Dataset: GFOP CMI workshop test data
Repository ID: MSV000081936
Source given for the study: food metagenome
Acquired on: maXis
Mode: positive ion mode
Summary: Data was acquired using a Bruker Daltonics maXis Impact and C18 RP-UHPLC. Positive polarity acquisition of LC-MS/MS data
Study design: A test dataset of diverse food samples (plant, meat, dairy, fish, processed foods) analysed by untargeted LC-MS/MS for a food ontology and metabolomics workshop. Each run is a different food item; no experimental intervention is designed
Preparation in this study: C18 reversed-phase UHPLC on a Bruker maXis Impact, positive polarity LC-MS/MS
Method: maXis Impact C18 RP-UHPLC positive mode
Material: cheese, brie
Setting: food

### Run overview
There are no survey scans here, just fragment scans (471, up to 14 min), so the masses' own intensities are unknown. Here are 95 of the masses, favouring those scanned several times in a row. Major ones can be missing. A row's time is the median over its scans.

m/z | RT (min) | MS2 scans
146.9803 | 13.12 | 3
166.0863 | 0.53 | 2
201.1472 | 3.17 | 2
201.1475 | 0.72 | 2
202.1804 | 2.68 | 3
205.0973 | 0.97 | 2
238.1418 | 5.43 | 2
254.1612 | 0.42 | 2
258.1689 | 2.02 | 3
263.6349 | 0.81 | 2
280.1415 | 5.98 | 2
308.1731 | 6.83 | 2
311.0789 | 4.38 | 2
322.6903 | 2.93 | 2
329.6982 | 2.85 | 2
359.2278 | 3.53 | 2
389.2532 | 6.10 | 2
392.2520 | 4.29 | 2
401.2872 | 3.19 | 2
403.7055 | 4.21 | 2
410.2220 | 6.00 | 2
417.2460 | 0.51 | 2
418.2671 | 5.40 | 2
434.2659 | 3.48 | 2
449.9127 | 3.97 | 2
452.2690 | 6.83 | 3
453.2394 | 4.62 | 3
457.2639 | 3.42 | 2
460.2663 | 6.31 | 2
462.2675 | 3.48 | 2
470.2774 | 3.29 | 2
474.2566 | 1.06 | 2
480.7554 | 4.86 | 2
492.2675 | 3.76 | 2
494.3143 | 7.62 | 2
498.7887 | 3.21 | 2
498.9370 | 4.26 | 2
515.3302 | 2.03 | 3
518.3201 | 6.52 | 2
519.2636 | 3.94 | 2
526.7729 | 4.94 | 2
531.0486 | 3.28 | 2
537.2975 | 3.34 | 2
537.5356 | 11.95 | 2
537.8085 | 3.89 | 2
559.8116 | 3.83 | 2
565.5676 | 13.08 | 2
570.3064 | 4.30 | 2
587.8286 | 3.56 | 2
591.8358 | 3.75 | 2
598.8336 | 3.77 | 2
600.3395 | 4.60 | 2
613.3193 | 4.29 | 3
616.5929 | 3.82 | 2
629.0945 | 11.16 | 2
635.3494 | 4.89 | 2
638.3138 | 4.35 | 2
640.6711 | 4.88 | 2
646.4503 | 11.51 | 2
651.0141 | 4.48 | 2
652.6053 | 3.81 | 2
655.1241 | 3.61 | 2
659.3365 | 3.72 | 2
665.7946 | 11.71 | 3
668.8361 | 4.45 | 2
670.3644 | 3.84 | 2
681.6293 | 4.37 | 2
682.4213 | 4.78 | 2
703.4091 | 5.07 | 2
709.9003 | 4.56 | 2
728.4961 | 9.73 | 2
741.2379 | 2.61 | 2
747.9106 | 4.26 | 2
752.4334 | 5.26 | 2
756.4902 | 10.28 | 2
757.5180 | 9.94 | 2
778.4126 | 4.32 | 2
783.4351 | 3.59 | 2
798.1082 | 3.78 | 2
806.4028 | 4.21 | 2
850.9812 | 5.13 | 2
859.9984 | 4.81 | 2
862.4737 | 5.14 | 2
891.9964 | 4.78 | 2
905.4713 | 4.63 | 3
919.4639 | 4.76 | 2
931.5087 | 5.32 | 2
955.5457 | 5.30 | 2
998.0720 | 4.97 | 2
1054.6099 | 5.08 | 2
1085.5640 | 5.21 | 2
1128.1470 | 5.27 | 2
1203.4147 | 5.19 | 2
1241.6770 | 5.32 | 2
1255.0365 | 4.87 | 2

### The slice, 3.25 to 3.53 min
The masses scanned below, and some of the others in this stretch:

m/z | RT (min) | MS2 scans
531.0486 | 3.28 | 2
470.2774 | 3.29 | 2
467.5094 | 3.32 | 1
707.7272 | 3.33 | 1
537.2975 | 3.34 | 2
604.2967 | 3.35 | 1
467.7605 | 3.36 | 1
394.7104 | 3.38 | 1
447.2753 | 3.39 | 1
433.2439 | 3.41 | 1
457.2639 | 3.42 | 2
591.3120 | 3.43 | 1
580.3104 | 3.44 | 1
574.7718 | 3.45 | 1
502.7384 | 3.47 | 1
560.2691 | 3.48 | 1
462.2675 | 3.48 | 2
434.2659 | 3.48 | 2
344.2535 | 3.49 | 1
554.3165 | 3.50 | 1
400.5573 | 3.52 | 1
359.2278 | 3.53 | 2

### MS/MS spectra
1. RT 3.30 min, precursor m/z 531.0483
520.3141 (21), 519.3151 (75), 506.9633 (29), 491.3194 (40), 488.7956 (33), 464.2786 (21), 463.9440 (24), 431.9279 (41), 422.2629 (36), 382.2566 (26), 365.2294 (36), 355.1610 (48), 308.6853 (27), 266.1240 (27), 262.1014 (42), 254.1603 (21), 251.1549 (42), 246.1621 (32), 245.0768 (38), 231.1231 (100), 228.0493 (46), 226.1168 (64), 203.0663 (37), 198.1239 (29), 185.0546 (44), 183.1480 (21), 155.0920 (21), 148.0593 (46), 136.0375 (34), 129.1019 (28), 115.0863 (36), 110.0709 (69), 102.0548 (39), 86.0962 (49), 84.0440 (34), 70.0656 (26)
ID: Fragments with one fitting formula: 155.0920 C6H11N4O+, 115.0863 C5H11N2O+, 102.0548 C4H8NO2+, 86.0962 C5H12N+, 84.0440 C4H6NO+, 70.0656 C4H8N+.

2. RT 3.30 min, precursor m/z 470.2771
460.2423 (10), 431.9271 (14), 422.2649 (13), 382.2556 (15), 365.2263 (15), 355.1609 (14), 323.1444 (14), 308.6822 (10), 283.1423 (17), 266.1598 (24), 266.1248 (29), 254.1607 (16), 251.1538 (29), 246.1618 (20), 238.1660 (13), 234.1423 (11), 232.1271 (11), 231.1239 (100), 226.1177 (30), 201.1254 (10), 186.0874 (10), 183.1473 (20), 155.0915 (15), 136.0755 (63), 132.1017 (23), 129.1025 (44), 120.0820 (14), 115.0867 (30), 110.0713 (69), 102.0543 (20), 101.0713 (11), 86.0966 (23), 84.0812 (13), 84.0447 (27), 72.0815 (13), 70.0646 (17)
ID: Fragments with one fitting formula: 129.1025 C6H13N2O+, 115.0867 C5H11N2O+, 102.0543 C4H8NO2+, 101.0713 C4H9N2O+, 86.0966 C5H12N+, 84.0812 C5H10N+, 84.0447 C4H6NO+, 72.0815 C4H10N+, 70.0646 C4H8N+.

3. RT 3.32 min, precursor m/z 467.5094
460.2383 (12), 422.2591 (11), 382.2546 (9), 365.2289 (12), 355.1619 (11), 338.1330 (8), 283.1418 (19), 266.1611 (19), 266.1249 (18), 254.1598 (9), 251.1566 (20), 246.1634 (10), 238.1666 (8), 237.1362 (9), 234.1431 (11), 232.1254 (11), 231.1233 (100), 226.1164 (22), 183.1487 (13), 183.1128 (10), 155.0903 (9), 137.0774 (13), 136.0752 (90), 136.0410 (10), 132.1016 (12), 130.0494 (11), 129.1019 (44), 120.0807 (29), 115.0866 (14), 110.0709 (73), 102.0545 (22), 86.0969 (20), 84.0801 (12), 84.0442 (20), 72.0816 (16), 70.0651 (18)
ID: Fragments with one fitting formula: 130.0494 C5H8NO3+, 120.0807 C8H10N+, 115.0866 C5H11N2O+, 102.0545 C4H8NO2+, 86.0969 C5H12N+, 84.0801 C5H10N+, 84.0442 C4H6NO+, 72.0816 C4H10N+, 70.0651 C4H8N+.

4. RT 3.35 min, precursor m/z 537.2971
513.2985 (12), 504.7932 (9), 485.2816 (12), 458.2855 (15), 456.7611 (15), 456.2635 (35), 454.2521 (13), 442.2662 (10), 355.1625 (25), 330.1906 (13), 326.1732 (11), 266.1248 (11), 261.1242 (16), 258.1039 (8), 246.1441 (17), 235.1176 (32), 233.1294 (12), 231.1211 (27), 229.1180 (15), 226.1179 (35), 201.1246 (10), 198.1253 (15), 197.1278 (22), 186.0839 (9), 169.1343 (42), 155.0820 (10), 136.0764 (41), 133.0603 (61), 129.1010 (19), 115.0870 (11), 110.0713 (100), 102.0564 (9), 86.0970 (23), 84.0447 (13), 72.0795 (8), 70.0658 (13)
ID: Fragments with one fitting formula: 136.0764 C8H10NO+, 115.0870 C5H11N2O+, 86.0970 C5H12N+, 84.0447 C4H6NO+, 70.0658 C4H8N+.

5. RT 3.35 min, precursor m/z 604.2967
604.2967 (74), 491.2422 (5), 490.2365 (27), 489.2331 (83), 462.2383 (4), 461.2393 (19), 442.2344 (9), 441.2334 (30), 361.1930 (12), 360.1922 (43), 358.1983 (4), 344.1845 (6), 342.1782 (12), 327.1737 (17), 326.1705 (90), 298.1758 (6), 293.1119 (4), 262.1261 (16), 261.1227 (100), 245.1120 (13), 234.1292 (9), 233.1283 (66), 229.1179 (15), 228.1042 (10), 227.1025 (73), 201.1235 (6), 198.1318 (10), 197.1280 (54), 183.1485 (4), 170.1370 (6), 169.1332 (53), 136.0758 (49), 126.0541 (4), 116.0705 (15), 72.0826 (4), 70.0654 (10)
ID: [M+H]+ of C29H41N5O9; probably beta-casochemotide-1, CC(C)C(NC(=O)C1CCCN1C(=O)C(N)Cc1ccc(O)cc1)C(=O)NC(CCC(=O)O)C(=O)N1CCCC1C(=O)O or a near isomer. Confidence 0.74. Likely class: Polypeptides.
Assigned peaks: 70.0654: C4H8N+ | 116.0705: C5H10NO2+ | 136.0758: C8H10NO+ | 169.1332: C9H17N2O+ | 197.1280: C10H17N2O2+ | 201.1235: C9H17N2O3+ | 227.1025: C10H15N2O4+ | 229.1179: C10H17N2O4+ | 233.1283: C13H17N2O2+ | 245.1120: C10H17N2O5+ | 261.1227: C14H17N2O3+ | 293.1119: C14H17N2O5+ | 298.1758: C14H24N3O4+ | 326.1705: C15H24N3O5+ | 344.1845: C20H26NO4+ | 360.1922: C19H26N3O4+ | 441.2334: C20H33N4O7+ | 461.2393: C23H33N4O6+ | 462.2383: C27H32N3O4+ | 489.2331: C24H33N4O7+ | 604.2967: precursor

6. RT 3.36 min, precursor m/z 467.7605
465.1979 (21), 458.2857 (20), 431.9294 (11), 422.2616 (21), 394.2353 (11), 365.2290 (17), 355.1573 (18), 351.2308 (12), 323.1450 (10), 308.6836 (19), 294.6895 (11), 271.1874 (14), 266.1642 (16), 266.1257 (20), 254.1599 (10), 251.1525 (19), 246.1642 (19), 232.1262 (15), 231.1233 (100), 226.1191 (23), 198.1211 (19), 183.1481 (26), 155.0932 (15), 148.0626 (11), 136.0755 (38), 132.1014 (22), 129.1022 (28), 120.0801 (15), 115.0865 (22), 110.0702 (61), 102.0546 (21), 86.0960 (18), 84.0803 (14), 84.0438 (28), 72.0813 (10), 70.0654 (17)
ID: Fragments with one fitting formula: 129.1022 C6H13N2O+, 120.0801 C8H10N+, 115.0865 C5H11N2O+, 110.0702 C5H8N3+, 102.0546 C4H8NO2+, 86.0960 C5H12N+, 84.0803 C5H10N+, 84.0438 C4H6NO+, 72.0813 C4H10N+, 70.0654 C4H8N+.

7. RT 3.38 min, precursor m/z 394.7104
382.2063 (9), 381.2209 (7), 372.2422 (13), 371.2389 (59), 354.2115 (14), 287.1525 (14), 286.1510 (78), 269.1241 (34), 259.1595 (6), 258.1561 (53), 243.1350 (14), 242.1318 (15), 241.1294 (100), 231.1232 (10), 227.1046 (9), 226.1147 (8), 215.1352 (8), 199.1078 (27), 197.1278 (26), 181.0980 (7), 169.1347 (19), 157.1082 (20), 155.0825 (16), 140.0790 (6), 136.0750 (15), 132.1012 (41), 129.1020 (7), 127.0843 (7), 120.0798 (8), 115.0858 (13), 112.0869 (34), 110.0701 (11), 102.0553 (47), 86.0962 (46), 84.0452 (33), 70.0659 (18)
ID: Fragments with one fitting formula: 120.0798 C8H10N+, 115.0858 C5H11N2O+, 102.0553 C4H8NO2+, 86.0962 C5H12N+, 70.0659 C4H8N+.

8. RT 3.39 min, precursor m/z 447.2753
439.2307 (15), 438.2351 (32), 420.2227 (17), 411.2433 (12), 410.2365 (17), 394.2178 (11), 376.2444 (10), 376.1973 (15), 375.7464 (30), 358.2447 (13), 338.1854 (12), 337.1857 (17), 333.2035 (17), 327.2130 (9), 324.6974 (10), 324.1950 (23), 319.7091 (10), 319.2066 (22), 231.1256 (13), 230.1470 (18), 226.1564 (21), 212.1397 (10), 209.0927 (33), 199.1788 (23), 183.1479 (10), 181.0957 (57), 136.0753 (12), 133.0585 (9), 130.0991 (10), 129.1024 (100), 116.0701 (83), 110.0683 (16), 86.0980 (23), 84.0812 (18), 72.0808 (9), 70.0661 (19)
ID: Fragments with one fitting formula: 129.1024 C6H13N2O+, 116.0701 C5H10NO2+, 84.0812 C5H10N+, 72.0808 C4H10N+.

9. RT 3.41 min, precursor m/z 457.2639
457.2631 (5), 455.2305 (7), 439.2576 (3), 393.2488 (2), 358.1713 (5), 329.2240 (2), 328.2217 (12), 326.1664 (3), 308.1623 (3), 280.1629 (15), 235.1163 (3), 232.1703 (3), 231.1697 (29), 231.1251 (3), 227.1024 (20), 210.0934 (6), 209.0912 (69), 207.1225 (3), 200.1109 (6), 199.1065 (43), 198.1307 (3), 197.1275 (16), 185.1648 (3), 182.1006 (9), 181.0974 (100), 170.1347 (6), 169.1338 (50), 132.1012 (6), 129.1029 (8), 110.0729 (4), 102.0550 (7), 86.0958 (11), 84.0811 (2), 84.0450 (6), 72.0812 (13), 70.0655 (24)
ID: C21H37N4O7+; most likely C21H36N4O7 as [M+H]+. No structure assigned. Confidence 0.99. Likely class: Polypeptides.
Candidates for C21H36N4O7 [M+H]+, with the chance of each: CC(C)CC(NC(=O)C(NC(=O)C1CCCN1C(=O)C(N)CCC(=O)O)C(C)C)C(=O)O (in silico) (7%) | CCC(C)C(NC(=O)C(NC(=O)C1CCCN1C(=O)C(N)CCC(=O)O)C(C)C)C(=O)O (in silico) (4%) | not listed (89%)
Assigned peaks: 70.0655: C4H8N+ | 72.0812: C4H10N+ | 84.0450: C4H6NO+ | 86.0958: C5H12N+ | 102.0550: C4H8NO2+ | 129.1029: C6H13N2O+ | 132.1012: C6H14NO2+ | 169.1338: C9H17N2O+ | 181.0974: C9H13N2O2+ | 197.1275: C10H17N2O2+ | 199.1065: C9H15N2O3+ | 209.0912: C10H13N2O3+ | 227.1024: C10H15N2O4+ | 231.1697: C11H23N2O3+ | 328.2217: C16H30N3O4+ | 457.2631: precursor

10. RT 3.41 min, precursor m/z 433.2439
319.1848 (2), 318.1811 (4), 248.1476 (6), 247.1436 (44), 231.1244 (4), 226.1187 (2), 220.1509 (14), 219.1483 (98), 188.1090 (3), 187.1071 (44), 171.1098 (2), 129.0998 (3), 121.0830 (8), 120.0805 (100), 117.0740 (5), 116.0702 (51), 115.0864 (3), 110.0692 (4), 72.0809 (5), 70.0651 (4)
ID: [M+H]+ of C22H32N4O5; probably CC(NC(=O)C(NC(=O)C(N)Cc1ccccc1)C(C)C)C(=O)N1CCCC1C(=O)O or a near isomer. Confidence 0.77.
Assigned peaks: 72.0809: C4H10N+ | 116.0702: C5H10NO2+ | 120.0805: C8H10N+ | 187.1071: C8H15N2O3+ | 219.1483: C13H19N2O+ | 247.1436: C14H19N2O2+ | 318.1811: C17H24N3O3+

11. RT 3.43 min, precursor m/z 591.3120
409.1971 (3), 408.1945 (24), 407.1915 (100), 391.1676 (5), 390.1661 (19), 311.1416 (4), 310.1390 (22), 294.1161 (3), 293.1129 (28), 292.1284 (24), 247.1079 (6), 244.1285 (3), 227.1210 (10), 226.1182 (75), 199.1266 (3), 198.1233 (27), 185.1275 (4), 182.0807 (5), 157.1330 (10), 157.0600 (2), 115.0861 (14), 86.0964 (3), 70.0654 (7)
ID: C28H43N6O8+; most likely C28H42N6O8 as [M+H]+. No structure assigned. Confidence 0.99. Likely class: Polypeptides.
Candidates for C28H42N6O8 [M+H]+, with the chance of each: CCC(C)C(NC(=O)C(C)N)C(=O)N1CCCC1C(=O)NC(CCC(N)=O)C(=O)NC(Cc1ccc(O)cc1)C(=O)O (in silico) (8%) | CC(C)CC(NC(=O)C(C)N)C(=O)N1CCCC1C(=O)NC(CCC(N)=O)C(=O)NC(Cc1ccc(O)cc1)C(=O)O (in silico) (6%) | not listed (86%)
Assigned peaks: 70.0654: C4H8N+ | 115.0861: C5H11N2O+ | 157.1330: C8H17N2O+ | 182.0807: C9H12NO3+ | 198.1233: C9H16N3O2+ | 226.1182: C10H16N3O3+ | 247.1079: C13H15N2O3+ | 292.1284: C14H18N3O4+ | 310.1390: C14H20N3O5+ | 390.1661: C19H24N3O6+ | 407.1915: C19H27N4O6+

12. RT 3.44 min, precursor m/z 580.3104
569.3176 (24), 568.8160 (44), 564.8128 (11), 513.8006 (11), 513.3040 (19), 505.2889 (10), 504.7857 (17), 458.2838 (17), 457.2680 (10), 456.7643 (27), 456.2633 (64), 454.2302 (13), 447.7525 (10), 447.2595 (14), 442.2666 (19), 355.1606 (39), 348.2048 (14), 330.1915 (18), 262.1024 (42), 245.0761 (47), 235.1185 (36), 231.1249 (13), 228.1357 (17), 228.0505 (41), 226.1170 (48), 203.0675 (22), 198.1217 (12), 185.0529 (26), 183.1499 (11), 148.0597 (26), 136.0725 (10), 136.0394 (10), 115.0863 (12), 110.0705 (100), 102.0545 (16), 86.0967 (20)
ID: Fragments with one fitting formula: 115.0863 C5H11N2O+, 110.0705 C5H8N3+, 102.0545 C4H8NO2+, 86.0967 C5H12N+.

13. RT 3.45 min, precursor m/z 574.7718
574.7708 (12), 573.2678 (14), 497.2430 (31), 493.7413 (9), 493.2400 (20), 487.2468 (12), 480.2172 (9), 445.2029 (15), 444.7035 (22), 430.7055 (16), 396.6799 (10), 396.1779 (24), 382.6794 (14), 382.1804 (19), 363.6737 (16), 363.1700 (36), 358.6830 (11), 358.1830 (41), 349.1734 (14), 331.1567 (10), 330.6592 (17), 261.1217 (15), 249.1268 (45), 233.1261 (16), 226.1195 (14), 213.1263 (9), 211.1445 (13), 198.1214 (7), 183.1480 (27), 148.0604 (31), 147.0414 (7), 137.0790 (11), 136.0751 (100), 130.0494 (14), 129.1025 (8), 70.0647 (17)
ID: Fragments with one fitting formula: 130.0494 C5H8NO3+, 129.1025 C6H13N2O+, 70.0647 C4H8N+.

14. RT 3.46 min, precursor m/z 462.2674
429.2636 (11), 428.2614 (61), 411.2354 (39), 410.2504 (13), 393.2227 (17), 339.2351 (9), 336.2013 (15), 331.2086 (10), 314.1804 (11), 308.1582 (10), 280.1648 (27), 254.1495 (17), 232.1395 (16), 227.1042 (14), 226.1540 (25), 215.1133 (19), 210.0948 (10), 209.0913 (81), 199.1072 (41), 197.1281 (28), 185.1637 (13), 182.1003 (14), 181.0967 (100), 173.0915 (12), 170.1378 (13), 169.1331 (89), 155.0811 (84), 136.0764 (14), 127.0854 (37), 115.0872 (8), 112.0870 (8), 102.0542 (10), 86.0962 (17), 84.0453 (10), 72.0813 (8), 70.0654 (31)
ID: Fragments with one fitting formula: 173.0915 C7H13N2O3+, 136.0764 C8H10NO+, 115.0872 C5H11N2O+, 102.0542 C4H8NO2+, 86.0962 C5H12N+, 72.0813 C4H10N+, 70.0654 C4H8N+.

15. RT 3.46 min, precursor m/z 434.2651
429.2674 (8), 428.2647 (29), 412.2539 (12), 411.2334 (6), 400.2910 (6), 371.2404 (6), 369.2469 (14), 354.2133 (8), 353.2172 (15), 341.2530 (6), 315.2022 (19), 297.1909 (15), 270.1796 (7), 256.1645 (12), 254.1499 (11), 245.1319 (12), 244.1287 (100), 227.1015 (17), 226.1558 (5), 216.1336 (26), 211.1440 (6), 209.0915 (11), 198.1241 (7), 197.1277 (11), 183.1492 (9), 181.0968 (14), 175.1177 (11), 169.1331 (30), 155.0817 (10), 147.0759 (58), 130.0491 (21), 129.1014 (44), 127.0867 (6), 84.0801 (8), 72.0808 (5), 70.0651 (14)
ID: Candidate ion formulas, none certain: C23H36N3O5+ 0.16. Fragments with one fitting formula: 147.0759 C5H11N2O3+, 130.0491 C5H8NO3+, 127.0867 C6H11N2O+, 84.0801 C5H10N+, 72.0808 C4H10N+, 70.0651 C4H8N+.

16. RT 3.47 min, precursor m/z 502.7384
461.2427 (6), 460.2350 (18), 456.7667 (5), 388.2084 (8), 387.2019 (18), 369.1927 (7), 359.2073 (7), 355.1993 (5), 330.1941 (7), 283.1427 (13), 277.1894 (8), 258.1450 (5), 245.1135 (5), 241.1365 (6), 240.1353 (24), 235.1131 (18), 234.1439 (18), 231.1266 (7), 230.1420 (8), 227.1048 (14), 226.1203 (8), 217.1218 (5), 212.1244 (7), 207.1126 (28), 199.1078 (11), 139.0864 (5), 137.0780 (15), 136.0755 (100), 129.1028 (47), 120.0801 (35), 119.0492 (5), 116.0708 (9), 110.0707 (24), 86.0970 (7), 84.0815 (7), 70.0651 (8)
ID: Fragments with one fitting formula: 129.1028 C6H13N2O+, 120.0801 C8H10N+, 116.0708 C5H10NO2+, 110.0707 C5H8N3+, 86.0970 C5H12N+, 84.0815 C5H10N+, 70.0651 C4H8N+.

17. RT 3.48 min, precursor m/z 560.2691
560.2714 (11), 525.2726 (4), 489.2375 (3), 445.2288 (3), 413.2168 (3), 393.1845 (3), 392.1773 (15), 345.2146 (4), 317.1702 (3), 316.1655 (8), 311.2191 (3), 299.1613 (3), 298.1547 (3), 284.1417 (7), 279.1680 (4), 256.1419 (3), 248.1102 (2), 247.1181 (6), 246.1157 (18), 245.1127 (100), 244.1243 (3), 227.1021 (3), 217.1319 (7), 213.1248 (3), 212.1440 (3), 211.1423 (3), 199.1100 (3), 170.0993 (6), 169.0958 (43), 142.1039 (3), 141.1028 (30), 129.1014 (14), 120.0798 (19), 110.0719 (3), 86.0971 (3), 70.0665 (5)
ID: [M+H]+ of C27H37N5O8; probably CC(N)C(=O)N1CCCC1C(=O)NC(Cc1ccccc1)C(=O)N1CCCC1C(=O)NC(CCC(=O)O)C(=O)O or a near isomer. Confidence 0.76. Likely class: Polypeptides.
Assigned peaks: 120.0798: C8H10N+ | 129.1014: C6H13N2O+ | 141.1028: C7H13N2O+ | 169.0958: C6H11N5O+• | 245.1127: C10H17N2O5+ | 284.1417: C21H18N+ | 316.1655: C17H22N3O3+ | 392.1773: C14H26N5O8+ | 560.2714: precursor

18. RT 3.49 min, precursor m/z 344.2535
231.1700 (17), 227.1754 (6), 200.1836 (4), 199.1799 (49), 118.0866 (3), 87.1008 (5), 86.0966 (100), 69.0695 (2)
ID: C17H34N3O4+; most likely C17H33N3O4 as [M+H]+. No structure assigned. Confidence 0.99.
Candidates for C17H33N3O4 [M+H]+, with the chance of each: Ile-Ile-Val, CCC(C)C(N)C(=O)NC(C(=O)NC(C(=O)O)C(C)C)C(C)CC (18%) | Leu-Ile-Val, CCC(C)C(NC(=O)C(N)CC(C)C)C(=O)NC(C(=O)O)C(C)C (7%) | Ile-Leu-Val, CCC(C)C(N)C(=O)NC(CC(C)C)C(=O)NC(C(=O)O)C(C)C (7%) | Leu-Leu-Val, CC(C)CC(N)C(=O)NC(CC(C)C)C(=O)NC(C(=O)O)C(C)C (5%) | not listed (63%)
Assigned peaks: 86.0966: C5H12N+ | 199.1799: C11H23N2O+ | 227.1754: C12H23N2O2+ | 231.1700: C11H23N2O3+

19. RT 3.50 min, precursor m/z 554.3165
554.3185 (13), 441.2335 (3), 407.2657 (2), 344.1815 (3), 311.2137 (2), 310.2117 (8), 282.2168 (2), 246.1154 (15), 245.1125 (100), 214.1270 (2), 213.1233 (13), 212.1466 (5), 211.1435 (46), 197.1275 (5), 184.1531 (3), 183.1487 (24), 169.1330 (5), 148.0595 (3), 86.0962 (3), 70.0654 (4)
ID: C26H44N5O8+; most likely C26H43N5O8 as [M+H]+. No structure assigned. Confidence 0.95.
Candidates for C26H43N5O8 [M+H]+, with the chance of each: CC(C)CC(N)C(=O)N1CCCC1C(=O)NC(C(=O)N1CCCC1C(=O)NC(CCC(=O)O)C(=O)O)C(C)C (in silico) (9%) | CCC(C)C(N)C(=O)N1CCCC1C(=O)NC(C(=O)N1CCCC1C(=O)NC(CCC(=O)O)C(=O)O)C(C)C (in silico) (3%) | not listed (88%)
Assigned peaks: 70.0654: C4H8N+ | 169.1330: C9H17N2O+ | 183.1487: C10H19N2O+ | 197.1275: C10H17N2O2+ | 211.1435: C11H19N2O2+ | 213.1233: C10H17N2O3+ | 245.1125: C10H17N2O5+ | 310.2117: C16H28N3O3+ | 554.3185: precursor

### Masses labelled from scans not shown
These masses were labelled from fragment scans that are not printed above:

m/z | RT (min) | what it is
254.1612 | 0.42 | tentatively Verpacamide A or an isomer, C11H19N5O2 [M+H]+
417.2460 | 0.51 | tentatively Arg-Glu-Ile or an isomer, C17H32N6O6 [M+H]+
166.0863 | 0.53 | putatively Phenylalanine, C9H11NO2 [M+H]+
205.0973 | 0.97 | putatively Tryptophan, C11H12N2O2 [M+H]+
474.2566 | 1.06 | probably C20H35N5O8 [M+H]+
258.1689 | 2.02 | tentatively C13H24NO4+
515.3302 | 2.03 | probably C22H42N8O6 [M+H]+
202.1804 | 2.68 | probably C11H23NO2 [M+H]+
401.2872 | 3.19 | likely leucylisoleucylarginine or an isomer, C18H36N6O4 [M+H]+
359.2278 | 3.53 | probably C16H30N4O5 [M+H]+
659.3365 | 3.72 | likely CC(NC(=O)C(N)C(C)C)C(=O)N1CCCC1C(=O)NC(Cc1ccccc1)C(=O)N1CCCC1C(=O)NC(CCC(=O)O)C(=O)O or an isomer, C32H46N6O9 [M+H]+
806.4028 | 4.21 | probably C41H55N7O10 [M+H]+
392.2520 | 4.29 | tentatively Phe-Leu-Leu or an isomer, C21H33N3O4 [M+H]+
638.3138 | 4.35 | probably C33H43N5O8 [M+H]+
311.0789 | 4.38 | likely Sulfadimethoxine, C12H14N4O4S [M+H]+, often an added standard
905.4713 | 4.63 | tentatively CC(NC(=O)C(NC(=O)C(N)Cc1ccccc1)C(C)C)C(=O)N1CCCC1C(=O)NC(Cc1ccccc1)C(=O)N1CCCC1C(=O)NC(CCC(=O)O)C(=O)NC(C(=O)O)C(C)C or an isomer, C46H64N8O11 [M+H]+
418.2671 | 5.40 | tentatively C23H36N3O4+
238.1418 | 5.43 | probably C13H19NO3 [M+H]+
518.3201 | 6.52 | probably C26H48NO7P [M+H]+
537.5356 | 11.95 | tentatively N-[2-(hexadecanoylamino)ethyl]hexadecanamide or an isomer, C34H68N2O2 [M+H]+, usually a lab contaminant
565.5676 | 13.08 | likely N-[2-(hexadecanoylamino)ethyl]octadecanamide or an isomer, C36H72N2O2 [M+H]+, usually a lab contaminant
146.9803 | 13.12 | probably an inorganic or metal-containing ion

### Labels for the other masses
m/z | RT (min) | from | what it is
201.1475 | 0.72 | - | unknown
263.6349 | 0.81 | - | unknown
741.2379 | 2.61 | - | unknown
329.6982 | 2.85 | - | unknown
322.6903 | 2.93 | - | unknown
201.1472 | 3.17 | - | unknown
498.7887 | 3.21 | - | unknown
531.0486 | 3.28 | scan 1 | unknown
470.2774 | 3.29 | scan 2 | unknown
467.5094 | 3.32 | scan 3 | unknown
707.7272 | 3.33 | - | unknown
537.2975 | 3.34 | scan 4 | unknown
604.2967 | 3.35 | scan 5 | likely beta-casochemotide-1 or an isomer, C29H41N5O9 [M+H]+
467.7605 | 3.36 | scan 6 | unknown
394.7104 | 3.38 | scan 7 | unknown
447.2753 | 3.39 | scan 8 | unknown
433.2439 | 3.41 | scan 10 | likely CC(NC(=O)C(NC(=O)C(N)Cc1ccccc1)C(C)C)C(=O)N1CCCC1C(=O)O or an isomer, C22H32N4O5 [M+H]+
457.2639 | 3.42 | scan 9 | probably C21H36N4O7 [M+H]+
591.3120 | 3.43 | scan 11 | probably C28H42N6O8 [M+H]+
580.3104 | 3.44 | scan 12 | unknown
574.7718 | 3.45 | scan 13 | unknown
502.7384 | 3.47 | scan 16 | unknown
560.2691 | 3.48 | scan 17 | likely CC(N)C(=O)N1CCCC1C(=O)NC(Cc1ccccc1)C(=O)N1CCCC1C(=O)NC(CCC(=O)O)C(=O)O or an isomer, C27H37N5O8 [M+H]+
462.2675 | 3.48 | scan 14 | unknown
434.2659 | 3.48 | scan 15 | unknown
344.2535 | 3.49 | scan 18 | probably C17H33N3O4 [M+H]+
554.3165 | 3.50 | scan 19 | probably C26H43N5O8 [M+H]+
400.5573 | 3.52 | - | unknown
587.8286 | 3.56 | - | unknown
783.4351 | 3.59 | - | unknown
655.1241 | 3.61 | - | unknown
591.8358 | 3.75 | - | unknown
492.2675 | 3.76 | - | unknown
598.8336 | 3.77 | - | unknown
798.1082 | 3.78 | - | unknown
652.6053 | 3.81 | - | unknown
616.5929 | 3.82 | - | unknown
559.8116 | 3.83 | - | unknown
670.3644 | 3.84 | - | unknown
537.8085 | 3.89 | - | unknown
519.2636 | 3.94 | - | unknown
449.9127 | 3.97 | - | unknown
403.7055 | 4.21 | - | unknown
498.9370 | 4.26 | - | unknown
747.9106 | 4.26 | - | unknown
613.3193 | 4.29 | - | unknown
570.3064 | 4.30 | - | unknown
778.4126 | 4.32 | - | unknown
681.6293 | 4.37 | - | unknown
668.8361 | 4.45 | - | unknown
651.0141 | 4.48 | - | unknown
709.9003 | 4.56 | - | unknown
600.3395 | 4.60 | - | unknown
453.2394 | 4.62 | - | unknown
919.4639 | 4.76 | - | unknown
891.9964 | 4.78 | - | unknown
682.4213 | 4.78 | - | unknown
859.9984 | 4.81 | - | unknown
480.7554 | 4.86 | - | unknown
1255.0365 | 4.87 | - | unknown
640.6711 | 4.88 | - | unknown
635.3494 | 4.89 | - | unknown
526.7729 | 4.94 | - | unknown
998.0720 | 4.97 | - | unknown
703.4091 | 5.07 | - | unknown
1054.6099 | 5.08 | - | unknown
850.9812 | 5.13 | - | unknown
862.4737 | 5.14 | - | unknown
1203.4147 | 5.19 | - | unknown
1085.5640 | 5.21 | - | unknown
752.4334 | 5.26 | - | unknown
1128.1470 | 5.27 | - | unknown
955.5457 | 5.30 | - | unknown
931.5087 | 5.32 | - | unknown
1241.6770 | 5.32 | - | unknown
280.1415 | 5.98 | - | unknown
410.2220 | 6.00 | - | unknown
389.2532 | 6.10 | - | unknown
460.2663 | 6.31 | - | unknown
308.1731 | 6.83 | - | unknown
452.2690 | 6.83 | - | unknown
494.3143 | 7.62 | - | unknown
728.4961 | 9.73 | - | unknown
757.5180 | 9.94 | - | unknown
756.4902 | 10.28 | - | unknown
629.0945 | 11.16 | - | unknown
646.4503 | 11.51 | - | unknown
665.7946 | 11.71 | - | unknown